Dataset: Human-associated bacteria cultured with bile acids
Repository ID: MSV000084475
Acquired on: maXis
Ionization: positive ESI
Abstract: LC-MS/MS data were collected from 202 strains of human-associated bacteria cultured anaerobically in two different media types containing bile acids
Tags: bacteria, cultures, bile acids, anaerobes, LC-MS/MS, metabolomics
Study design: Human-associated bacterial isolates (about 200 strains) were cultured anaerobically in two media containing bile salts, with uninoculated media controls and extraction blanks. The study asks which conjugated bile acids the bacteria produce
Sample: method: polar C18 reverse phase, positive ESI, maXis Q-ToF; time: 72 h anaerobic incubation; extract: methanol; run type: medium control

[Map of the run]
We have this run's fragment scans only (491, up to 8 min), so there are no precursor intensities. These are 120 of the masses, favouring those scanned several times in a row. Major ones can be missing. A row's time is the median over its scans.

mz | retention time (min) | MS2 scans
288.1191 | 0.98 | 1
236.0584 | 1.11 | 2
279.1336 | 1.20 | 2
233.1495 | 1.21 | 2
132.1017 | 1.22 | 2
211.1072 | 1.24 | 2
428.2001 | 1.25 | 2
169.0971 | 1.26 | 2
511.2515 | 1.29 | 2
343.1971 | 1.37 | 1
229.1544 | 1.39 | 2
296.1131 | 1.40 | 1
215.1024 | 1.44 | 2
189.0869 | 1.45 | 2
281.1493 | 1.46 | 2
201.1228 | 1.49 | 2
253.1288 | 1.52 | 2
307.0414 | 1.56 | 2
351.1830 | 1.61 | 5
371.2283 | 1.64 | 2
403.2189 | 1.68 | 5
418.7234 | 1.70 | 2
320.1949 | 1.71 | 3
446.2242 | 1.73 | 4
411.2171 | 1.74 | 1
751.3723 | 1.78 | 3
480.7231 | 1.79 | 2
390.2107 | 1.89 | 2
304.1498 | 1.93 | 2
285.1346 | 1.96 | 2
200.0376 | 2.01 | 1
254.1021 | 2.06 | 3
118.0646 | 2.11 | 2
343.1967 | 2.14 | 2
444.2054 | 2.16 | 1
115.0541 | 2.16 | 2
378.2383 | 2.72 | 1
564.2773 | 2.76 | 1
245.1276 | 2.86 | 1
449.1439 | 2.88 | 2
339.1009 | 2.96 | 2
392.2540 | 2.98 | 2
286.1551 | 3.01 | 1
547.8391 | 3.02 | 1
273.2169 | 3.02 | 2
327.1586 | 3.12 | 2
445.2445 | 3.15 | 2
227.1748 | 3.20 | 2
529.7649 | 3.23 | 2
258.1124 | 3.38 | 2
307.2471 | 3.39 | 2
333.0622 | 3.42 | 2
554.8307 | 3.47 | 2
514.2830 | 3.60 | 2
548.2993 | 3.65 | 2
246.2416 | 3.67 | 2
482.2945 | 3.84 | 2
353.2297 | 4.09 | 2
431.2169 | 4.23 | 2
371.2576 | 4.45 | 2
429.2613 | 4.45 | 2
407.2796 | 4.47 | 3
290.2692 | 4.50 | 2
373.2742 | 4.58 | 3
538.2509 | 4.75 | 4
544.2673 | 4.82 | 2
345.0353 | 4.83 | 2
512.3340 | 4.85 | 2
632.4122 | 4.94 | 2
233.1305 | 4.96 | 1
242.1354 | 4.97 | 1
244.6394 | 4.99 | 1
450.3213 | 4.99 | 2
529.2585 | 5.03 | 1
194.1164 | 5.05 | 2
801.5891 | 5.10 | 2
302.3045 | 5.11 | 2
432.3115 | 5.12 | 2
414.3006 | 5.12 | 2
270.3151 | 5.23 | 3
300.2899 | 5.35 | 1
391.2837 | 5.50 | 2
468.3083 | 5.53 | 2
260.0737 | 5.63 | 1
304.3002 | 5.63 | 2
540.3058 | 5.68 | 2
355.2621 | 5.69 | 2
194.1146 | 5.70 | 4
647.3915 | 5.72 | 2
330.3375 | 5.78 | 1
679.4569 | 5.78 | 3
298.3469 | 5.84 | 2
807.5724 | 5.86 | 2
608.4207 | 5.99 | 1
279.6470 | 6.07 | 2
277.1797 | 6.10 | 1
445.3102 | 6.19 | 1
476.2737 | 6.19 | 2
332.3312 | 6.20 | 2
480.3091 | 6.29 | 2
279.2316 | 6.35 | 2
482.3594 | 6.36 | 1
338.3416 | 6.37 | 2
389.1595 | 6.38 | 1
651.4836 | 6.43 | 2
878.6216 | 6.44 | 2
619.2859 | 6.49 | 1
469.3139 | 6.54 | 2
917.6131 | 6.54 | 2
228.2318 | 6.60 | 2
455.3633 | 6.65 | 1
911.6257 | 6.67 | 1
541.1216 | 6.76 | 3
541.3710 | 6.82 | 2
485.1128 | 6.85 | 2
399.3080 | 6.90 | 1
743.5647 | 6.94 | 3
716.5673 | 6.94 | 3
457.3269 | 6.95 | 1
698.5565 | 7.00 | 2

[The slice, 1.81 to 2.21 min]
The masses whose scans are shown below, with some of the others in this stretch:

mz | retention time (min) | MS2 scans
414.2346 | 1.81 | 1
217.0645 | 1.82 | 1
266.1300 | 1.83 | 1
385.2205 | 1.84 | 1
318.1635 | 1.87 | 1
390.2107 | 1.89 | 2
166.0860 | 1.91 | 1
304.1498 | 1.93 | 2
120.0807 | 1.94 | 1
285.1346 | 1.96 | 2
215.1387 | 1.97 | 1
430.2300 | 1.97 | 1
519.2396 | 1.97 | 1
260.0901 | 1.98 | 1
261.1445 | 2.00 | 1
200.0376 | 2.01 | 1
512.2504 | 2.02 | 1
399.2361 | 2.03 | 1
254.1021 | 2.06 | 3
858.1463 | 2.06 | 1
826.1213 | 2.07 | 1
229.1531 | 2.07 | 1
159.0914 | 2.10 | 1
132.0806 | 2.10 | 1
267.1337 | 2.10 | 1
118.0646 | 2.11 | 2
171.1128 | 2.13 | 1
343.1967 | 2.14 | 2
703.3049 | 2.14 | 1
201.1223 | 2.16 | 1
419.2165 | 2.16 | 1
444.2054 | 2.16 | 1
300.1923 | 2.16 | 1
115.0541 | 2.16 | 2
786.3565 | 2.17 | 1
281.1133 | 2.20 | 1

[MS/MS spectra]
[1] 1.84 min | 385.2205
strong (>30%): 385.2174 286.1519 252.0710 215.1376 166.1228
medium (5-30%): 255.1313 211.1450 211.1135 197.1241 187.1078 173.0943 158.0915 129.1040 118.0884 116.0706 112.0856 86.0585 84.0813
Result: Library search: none. No confident formula. By mass alone: 166.1228 C10H16NO+, 158.0915 C6H12N3O2+, 116.0706 C5H10NO2+, 84.0813 C5H10N+. Often a marker: 84.0813 (lysine or pipecolate immonium); isomers are possible.

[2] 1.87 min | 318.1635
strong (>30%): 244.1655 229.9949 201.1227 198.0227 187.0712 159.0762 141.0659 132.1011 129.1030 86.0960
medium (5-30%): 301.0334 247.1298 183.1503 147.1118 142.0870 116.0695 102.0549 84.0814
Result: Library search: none. No confident formula. By mass alone: 147.1118 C6H15N2O2+, 102.0549 C4H8NO2+, 86.0960 C5H12N+, 84.0814 C5H10N+. Often a marker: 86.0960 (leucine or isoleucine immonium), 84.0814 (lysine or pipecolate immonium); isomers are possible.

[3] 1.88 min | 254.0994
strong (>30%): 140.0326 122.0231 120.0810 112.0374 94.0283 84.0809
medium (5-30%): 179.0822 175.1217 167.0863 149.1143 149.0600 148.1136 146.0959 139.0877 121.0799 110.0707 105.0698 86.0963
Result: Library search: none. No confident formula. By mass alone: 110.0707 C5H8N3+, 86.0963 C5H12N+, 84.0809 C5H10N+. Often a marker: 110.0707 (histidine immonium), 86.0963 (leucine or isoleucine immonium), 84.0809 (lysine or pipecolate immonium); isomers are possible.

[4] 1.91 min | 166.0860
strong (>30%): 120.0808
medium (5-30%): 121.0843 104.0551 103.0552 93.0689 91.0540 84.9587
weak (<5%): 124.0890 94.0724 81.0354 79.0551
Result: [M+H]+ of C9H11NO2, probably Phenylalanine, NC(Cc1ccccc1)C(=O)O. A better scan would help confirm this. (p = 0.80).
Ranked candidates for C9H11NO2 [M+H]+:
  Phenylalanine, NC(Cc1ccccc1)C(=O)O 0.80
  not listed 0.20
Assigned peaks:
  120.0808 C8H10N+ phenylalanine immonium
  93.0689 C7H9+ (piece *Cc1ccccc1)
  91.0540 C7H7+ benzyl/tropylium

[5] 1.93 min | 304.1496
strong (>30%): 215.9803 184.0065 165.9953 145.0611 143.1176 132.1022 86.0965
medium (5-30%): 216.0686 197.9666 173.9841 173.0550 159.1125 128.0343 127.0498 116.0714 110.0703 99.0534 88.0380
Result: Ion formula probably C12H22N3O6+. (p = 0.58).
Ranked candidates for C12H21N3O6 [M+H]+:
  Asp-Gly-Leu, CC(C)CC(NC(=O)CNC(=O)C(N)CC(=O)O)C(=O)O 0.19
  Gly-Asp-Leu, CC(C)CC(NC(=O)C(CC(=O)O)NC(=O)CN)C(=O)O 0.07
  Gly-Asp-Ile, CCC(C)C(NC(=O)C(CC(=O)O)NC(=O)CN)C(=O)O 0.06
  Asp-Gly-Ile, CCC(C)C(NC(=O)CNC(=O)C(N)CC(=O)O)C(=O)O 0.05
  Leu-Gly-Asp, CC(C)CC(N)C(=O)NCC(=O)NC(CC(=O)O)C(=O)O 0.04
  not listed 0.59
Assigned peaks:
  173.0550 C6H9N2O4+
  159.1125 C7H15N2O2+
  145.0611 C5H9N2O3+
  143.1176 C7H15N2O+
  132.1022 C6H14NO2+
  128.0343 C5H6NO3+
  127.0498 C5H7N2O2+
  116.0714 C5H10NO2+
  110.0703 C5H8N3+
  86.0965 C5H12N+

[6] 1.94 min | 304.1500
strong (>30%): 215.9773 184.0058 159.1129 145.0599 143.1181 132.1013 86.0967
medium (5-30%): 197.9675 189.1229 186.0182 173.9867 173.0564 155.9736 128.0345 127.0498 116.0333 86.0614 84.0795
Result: Ion formula probably C12H22N3O6+. (p = 0.79).
Ranked candidates for C12H21N3O6 [M+H]+:
  Asp-Gly-Leu, CC(C)CC(NC(=O)CNC(=O)C(N)CC(=O)O)C(=O)O 0.16
  Asp-Gly-Ile, CCC(C)C(NC(=O)CNC(=O)C(N)CC(=O)O)C(=O)O 0.11
  Gly-Asp-Ile, CCC(C)C(NC(=O)C(CC(=O)O)NC(=O)CN)C(=O)O 0.07
  Leu-Gly-Asp, CC(C)CC(N)C(=O)NCC(=O)NC(CC(=O)O)C(=O)O 0.05
  Gly-Asp-Leu, CC(C)CC(NC(=O)C(CC(=O)O)NC(=O)CN)C(=O)O 0.05
  not listed 0.56
Assigned peaks:
  189.1229 C8H17N2O3+
  173.0564 C6H9N2O4+
  159.1129 C7H15N2O2+
  145.0599 C5H9N2O3+
  143.1181 C7H15N2O+
  132.1013 C6H14NO2+
  128.0345 C5H6NO3+
  127.0498 C5H7N2O2+
  116.0333 C4H6NO3+
  86.0967 C5H12N+

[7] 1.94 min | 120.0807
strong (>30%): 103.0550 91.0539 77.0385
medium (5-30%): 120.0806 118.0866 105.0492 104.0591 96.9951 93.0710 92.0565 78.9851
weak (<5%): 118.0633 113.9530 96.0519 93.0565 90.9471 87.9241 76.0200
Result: The ion is C8H10N+. A better scan would help confirm this. (p = 0.98).
Assigned peaks:
  120.0806 C8H10N+ precursor
  103.0550 C8H7+
  91.0539 C7H7+
  77.0385 C6H5+

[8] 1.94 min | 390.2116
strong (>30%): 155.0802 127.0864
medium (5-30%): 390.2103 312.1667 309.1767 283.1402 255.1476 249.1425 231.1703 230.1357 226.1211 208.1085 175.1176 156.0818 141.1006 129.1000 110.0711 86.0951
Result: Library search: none. No confident formula. By mass alone: 127.0864 C6H11N2O+, 110.0711 C5H8N3+. Often a marker: 110.0711 (histidine immonium); isomers are possible.

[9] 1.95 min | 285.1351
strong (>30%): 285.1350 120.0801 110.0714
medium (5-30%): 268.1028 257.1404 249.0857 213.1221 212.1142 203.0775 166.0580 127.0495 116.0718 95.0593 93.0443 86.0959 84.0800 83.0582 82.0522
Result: [M+H]+ of C15H16N4O2; a weak lead is CYCLO(-HIS-PHE), O=C1NC(Cc2cnc[nH]2)C(=O)NC1Cc1ccccc1 or something close to it. (p = 0.50).
Ranked candidates for C15H16N4O2 [M+H]+:
  CYCLO(-HIS-PHE), O=C1NC(Cc2cnc[nH]2)C(=O)NC1Cc1ccccc1 0.40
  not listed 0.60
Assigned peaks:
  257.1404 C14H17N4O+
  127.0495 C5H7N2O2+
  120.0801 C8H10N+
  110.0714 C5H8N3+
  95.0593 C5H7N2+
  93.0443 C5H5N2+
  86.0959 C5H12N+
  84.0800 C5H10N+

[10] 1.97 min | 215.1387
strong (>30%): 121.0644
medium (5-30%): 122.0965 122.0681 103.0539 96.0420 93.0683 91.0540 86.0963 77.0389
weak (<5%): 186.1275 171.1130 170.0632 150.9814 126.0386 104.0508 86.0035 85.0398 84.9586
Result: Ion formula probably C10H19N2O3+. (p = 0.56).
Assigned peaks:
  171.1130 C8H15N2O2+
  122.0965 C8H12N+
  121.0644 C8H9O+
  103.0539 C8H7+
  91.0540 C7H7+
  86.0963 C5H12N+
  85.0398 C3H5N2O+
  77.0389 C6H5+

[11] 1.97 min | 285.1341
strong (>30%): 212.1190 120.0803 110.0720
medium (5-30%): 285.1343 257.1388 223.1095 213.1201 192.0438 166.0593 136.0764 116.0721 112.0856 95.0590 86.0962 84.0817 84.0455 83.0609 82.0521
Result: [M+H]+ of C15H16N4O2; a weak lead is CYCLO(-HIS-PHE), O=C1NC(Cc2cnc[nH]2)C(=O)NC1Cc1ccccc1 or something close to it. (p = 0.58). Likely class: Carboxylic acids and derivatives.
Assigned peaks:
  285.1343 C15H17N4O2+ precursor
  257.1388 C14H17N4O+
  136.0764 C8H10NO+
  120.0803 C8H10N+
  110.0720 C5H8N3+
  86.0962 C5H12N+
  83.0609 C4H7N2+

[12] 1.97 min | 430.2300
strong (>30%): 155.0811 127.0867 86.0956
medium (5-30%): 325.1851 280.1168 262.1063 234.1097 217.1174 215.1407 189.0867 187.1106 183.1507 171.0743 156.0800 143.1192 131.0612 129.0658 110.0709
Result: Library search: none. No confident formula. By mass alone: 156.0800 C11H10N+, 129.0658 C5H9N2O2+, 127.0867 C6H11N2O+, 110.0709 C5H8N3+, 86.0956 C5H12N+. Often a marker: 86.0956 (leucine or isoleucine immonium); isomers are possible.

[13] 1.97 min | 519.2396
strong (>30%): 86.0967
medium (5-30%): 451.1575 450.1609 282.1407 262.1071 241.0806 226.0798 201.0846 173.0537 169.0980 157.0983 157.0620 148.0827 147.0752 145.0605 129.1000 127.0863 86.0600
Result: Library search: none. No confident formula. By mass alone: 145.0605 C5H9N2O3+, 86.0967 C5H12N+, 86.0600 C4H8NO+. Often a marker: 86.0967 (leucine or isoleucine immonium); isomers are possible.

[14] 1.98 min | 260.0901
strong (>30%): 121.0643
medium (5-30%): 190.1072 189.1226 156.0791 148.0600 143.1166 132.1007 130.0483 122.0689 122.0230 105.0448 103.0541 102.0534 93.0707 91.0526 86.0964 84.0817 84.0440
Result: Ion C14H14NO4+, likely [M+H]+ of C14H13NO4; structure open. A better scan would help confirm this. (p = 0.83).
Assigned peaks:
  122.0230 C6H4NO2+
  121.0643 C8H9O+
  103.0541 C8H7+
  93.0707 C7H9+
  84.0440 C4H6NO+

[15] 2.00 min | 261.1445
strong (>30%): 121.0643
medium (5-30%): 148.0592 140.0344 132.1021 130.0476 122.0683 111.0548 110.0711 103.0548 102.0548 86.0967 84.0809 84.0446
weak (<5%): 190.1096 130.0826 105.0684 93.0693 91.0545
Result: [M+H]+ of C11H20N2O5; a weak lead is gamma-Glutamylleucine, CC(C)CC(NC(=O)CCC(N)C(=O)O)C(=O)O or something close to it. (p = 0.54). Likely class: Carboxylic acids and derivatives. A better scan would help confirm this.
Ranked candidates for C11H20N2O5 [M+H]+:
  gamma-Glutamylleucine, CC(C)CC(NC(=O)CCC(N)C(=O)O)C(=O)O 0.31
  gamma-Glu-Ile, CCC(C)C(NC(=O)CCC(N)C(=O)O)C(=O)O 0.22
  Glu-Leu, CC(C)CC(NC(=O)C(N)CCC(=O)O)C(=O)O 0.03
  not listed 0.44
Assigned peaks:
  140.0344 C6H6NO3+
  132.1021 C6H14NO2+
  121.0643 C8H9O+
  111.0548 C5H7N2O+
  103.0548 C8H7+
  102.0548 C4H8NO2+
  93.0693 C7H9+
  91.0545 C7H7+
  86.0967 C5H12N+
  84.0809 C5H10N+
  84.0446 C4H6NO+

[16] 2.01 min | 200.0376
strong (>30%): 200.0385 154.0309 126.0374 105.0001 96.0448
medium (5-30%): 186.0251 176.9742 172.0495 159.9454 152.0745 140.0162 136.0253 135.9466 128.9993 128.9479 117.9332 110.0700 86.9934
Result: Ion formula probably C8H10NO3S+. (p = 0.80).
Ranked candidates for C8H9NO3S [M+H]+:
  O=C(O)C1CSC(c2ccco2)N1 0.10
  2-(furan-3-yl)-1,3-thiazolidine-4-carboxylic acid, O=C(O)C1CSC(c2ccoc2)N1 0.07
  not listed 0.83
Assigned peaks:
  200.0385 C8H10NO3S+ precursor
  154.0309 C7H8NOS+
  140.0162 C6H6NOS+
  126.0374 C6H8NS+
  105.0001 C3H5O2S+
  96.0448 C5H6NO+

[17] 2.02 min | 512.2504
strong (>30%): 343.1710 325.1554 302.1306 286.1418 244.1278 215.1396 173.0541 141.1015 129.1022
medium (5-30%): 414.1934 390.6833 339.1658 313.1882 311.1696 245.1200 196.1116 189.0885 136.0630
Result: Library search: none. No confident formula. By mass alone: 129.1022 C6H13N2O+.

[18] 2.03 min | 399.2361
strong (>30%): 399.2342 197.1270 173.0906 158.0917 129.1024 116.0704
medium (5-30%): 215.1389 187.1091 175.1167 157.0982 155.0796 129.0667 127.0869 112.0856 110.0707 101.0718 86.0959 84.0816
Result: [M+H]+ of C17H30N6O5; probably Pyroglutamylisoleucylarginine, CCC(C)C(NC(=O)C1CCC(=O)N1)C(=O)NC(CCCN=C(N)N)C(=O)O or a near isomer. A better scan would help confirm this. (p = 0.72).
Ranked candidates for C17H30N6O5 [M+H]+:
  CC(C)CC(NC(=O)C1CCC(=O)N1)C(=O)NC(CCCN=C(N)N)C(=O)O 0.07
  Pyroglutamylisoleucylarginine, CCC(C)C(NC(=O)C1CCC(=O)N1)C(=O)NC(CCCN=C(N)N)C(=O)O 0.07
  not listed 0.86
Assigned peaks:
  399.2342 C17H31N6O5+ precursor
  215.1389 C10H19N2O3+
  197.1270 C8H15N5O+•
  158.0917 C6H12N3O2+
  155.0796 C5H9N5O+•
  129.1024 C6H13N2O+
  129.0667 C5H9N2O2+
  127.0869 C6H11N2O+
  116.0704 C5H10NO2+
  110.0707 C5H8N3+
  101.0718 C4H9N2O+
  86.0959 C5H12N+
  84.0816 C5H10N+

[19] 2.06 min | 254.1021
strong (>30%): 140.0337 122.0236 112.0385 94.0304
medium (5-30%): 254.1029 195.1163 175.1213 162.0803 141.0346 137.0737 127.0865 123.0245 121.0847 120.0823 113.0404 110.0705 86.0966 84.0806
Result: Ion C12H16NO5+, likely [M+H]+ of C12H15NO5; structure open. (p = 0.77).
Assigned peaks:
  254.1029 C12H16NO5+ precursor
  140.0337 C6H6NO3+
  122.0236 C6H4NO2+
  112.0385 C5H6NO2+
  86.0966 C5H12N+
  84.0806 C5H10N+

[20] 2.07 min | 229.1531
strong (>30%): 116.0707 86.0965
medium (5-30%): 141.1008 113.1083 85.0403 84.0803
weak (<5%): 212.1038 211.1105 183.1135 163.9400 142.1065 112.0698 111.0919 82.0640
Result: Ion C11H21N2O3+, likely [M+H]+ of C11H20N2O3; structure open. (p = 0.94). Likely class: Carboxylic acids and derivatives.
Ranked candidates for C11H20N2O3 [M+H]+:
  H-Ile-Pro-OH, CCC(C)C(N)C(=O)N1CCCC1C(=O)O 0.17
  Leucylproline, CC(C)CC(N)C(=O)N1CCCC1C(=O)O 0.14
  not listed 0.69
Assigned peaks:
  116.0707 C5H10NO2+
  86.0965 C5H12N+
  85.0403 C3H5N2O+
  84.0803 C5H10N+

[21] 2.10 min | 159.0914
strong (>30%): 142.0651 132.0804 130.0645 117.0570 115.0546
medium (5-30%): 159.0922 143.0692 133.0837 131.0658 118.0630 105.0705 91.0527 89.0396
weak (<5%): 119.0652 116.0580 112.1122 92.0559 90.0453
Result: Ion C10H11N2+, likely [M+H]+ of C10H10N2; structure open. (p = 0.92). Likely class: Indoles and derivatives.
Ranked candidates for C10H10N2 [M+H]+:
  1,2,3,4-tetrahydropyrrolo[2,3-b]indole, c1ccc2c3c([nH]c2c1)NCC3 0.39
  3-(aziridin-2-yl)-1H-indole, c1ccc2c(C3CN3)c[nH]c2c1 0.10
  2-(1H-indol-3-yl)ethanimine, N=CCc1c[nH]c2ccccc12 0.06
  not listed 0.45
Assigned peaks:
  159.0922 C10H11N2+ precursor
  142.0651 C10H8N+
  132.0804 C9H10N+
  130.0645 C9H8N+
  117.0570 C8H7N+•
  115.0546 C9H7+
  105.0705 C8H9+

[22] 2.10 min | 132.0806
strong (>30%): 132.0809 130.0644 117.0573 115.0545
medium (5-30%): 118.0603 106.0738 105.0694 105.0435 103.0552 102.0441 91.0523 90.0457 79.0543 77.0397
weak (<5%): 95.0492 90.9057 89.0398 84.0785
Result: The ion is C9H10N+. A better scan would help confirm this. (p = 0.98).
Assigned peaks:
  132.0809 C9H10N+ precursor
  117.0573 C8H7N+•
  115.0545 C9H7+
  105.0694 C8H9+
  90.0457 C7H6+•
  79.0543 C6H7+

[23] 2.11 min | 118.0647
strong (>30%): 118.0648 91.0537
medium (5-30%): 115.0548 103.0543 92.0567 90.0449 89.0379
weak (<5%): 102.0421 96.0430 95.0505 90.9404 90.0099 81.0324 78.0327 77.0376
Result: The ion is C8H8N+. A better scan would help confirm this. (p = 0.98).
Assigned peaks:
  118.0648 C8H8N+ precursor
  91.0537 C7H7+
  89.0379 C7H5+

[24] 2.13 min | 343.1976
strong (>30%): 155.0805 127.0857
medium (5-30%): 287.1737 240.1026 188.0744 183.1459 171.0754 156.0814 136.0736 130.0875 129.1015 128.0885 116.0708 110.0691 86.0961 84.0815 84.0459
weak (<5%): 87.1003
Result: Ion formula probably C15H27N4O5+. A better scan would help confirm this. (p = 0.76).
Assigned peaks:
  171.0754 C7H11N2O3+
  155.0805 C7H11N2O2+
  129.1015 C6H13N2O+
  127.0857 C6H11N2O+
  116.0708 C5H10NO2+
  86.0961 C5H12N+
  84.0815 C5H10N+

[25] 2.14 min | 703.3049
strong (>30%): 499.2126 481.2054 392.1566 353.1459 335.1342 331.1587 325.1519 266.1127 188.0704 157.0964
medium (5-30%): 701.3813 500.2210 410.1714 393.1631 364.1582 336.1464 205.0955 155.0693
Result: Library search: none. No confident formula.

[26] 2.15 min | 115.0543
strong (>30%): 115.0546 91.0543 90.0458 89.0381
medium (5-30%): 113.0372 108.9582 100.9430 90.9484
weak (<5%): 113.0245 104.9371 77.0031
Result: The ion is C9H7+. May be an in-source fragment. (p = 0.91).
Assigned peaks:
  115.0546 C9H7+ precursor
  90.0458 C7H6+•
  89.0381 C7H5+

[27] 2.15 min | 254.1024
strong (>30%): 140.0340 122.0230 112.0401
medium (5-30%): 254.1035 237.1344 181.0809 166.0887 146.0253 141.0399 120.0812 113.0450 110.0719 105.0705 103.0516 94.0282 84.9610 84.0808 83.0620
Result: Ion C12H16NO5+, likely [M+H]+ of C12H15NO5; structure open. A better scan would help confirm this. (p = 0.76).
Assigned peaks:
  254.1035 C12H16NO5+ precursor
  140.0340 C6H6NO3+
  122.0230 C6H4NO2+
  120.0812 C8H10N+
  112.0401 C5H6NO2+
  105.0705 C8H9+
  94.0282 C5H4NO+
  84.0808 C5H10N+

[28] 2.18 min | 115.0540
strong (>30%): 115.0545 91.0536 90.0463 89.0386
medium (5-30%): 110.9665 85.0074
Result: Ion formula probably C9H7+. (p = 0.84).
Assigned peaks:
  115.0545 C9H7+ precursor
  90.0463 C7H6+•
  89.0386 C7H5+

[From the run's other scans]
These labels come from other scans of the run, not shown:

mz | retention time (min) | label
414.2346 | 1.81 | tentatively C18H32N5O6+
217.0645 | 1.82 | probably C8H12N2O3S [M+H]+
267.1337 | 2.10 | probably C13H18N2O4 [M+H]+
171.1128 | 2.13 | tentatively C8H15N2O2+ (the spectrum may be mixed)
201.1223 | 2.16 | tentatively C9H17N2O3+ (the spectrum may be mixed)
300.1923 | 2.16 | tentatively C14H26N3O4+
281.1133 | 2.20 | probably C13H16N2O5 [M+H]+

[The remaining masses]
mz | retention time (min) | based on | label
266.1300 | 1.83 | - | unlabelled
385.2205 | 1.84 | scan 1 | unlabelled
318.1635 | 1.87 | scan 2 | unlabelled
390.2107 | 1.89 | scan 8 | unlabelled
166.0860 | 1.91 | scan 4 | likely Phenylalanine, C9H11NO2 [M+H]+
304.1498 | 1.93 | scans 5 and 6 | tentatively C12H22N3O6+
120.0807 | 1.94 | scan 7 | probably C8H10N+
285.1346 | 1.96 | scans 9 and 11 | tentatively CYCLO(-HIS-PHE) or an isomer, C15H16N4O2 [M+H]+
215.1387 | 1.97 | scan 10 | tentatively C10H19N2O3+
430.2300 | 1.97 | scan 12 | unlabelled
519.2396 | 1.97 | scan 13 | unlabelled
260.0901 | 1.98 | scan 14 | probably C14H13NO4 [M+H]+
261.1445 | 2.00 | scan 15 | tentatively gamma-Glutamylleucine or an isomer, C11H20N2O5 [M+H]+
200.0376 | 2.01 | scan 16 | tentatively C8H10NO3S+
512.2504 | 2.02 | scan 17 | unlabelled
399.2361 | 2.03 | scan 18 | likely Pyroglutamylisoleucylarginine or an isomer, C17H30N6O5 [M+H]+
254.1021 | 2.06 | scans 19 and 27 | probably C12H15NO5 [M+H]+
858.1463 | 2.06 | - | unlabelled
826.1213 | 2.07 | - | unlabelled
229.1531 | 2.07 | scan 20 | probably C11H20N2O3 [M+H]+
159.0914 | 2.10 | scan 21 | probably C10H10N2 [M+H]+
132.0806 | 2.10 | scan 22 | probably C9H10N+
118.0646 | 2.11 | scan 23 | probably C8H8N+
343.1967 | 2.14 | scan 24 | tentatively C15H27N4O5+
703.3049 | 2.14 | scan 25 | unlabelled
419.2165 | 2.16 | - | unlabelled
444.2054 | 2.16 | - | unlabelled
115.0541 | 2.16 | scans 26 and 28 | C9H7+
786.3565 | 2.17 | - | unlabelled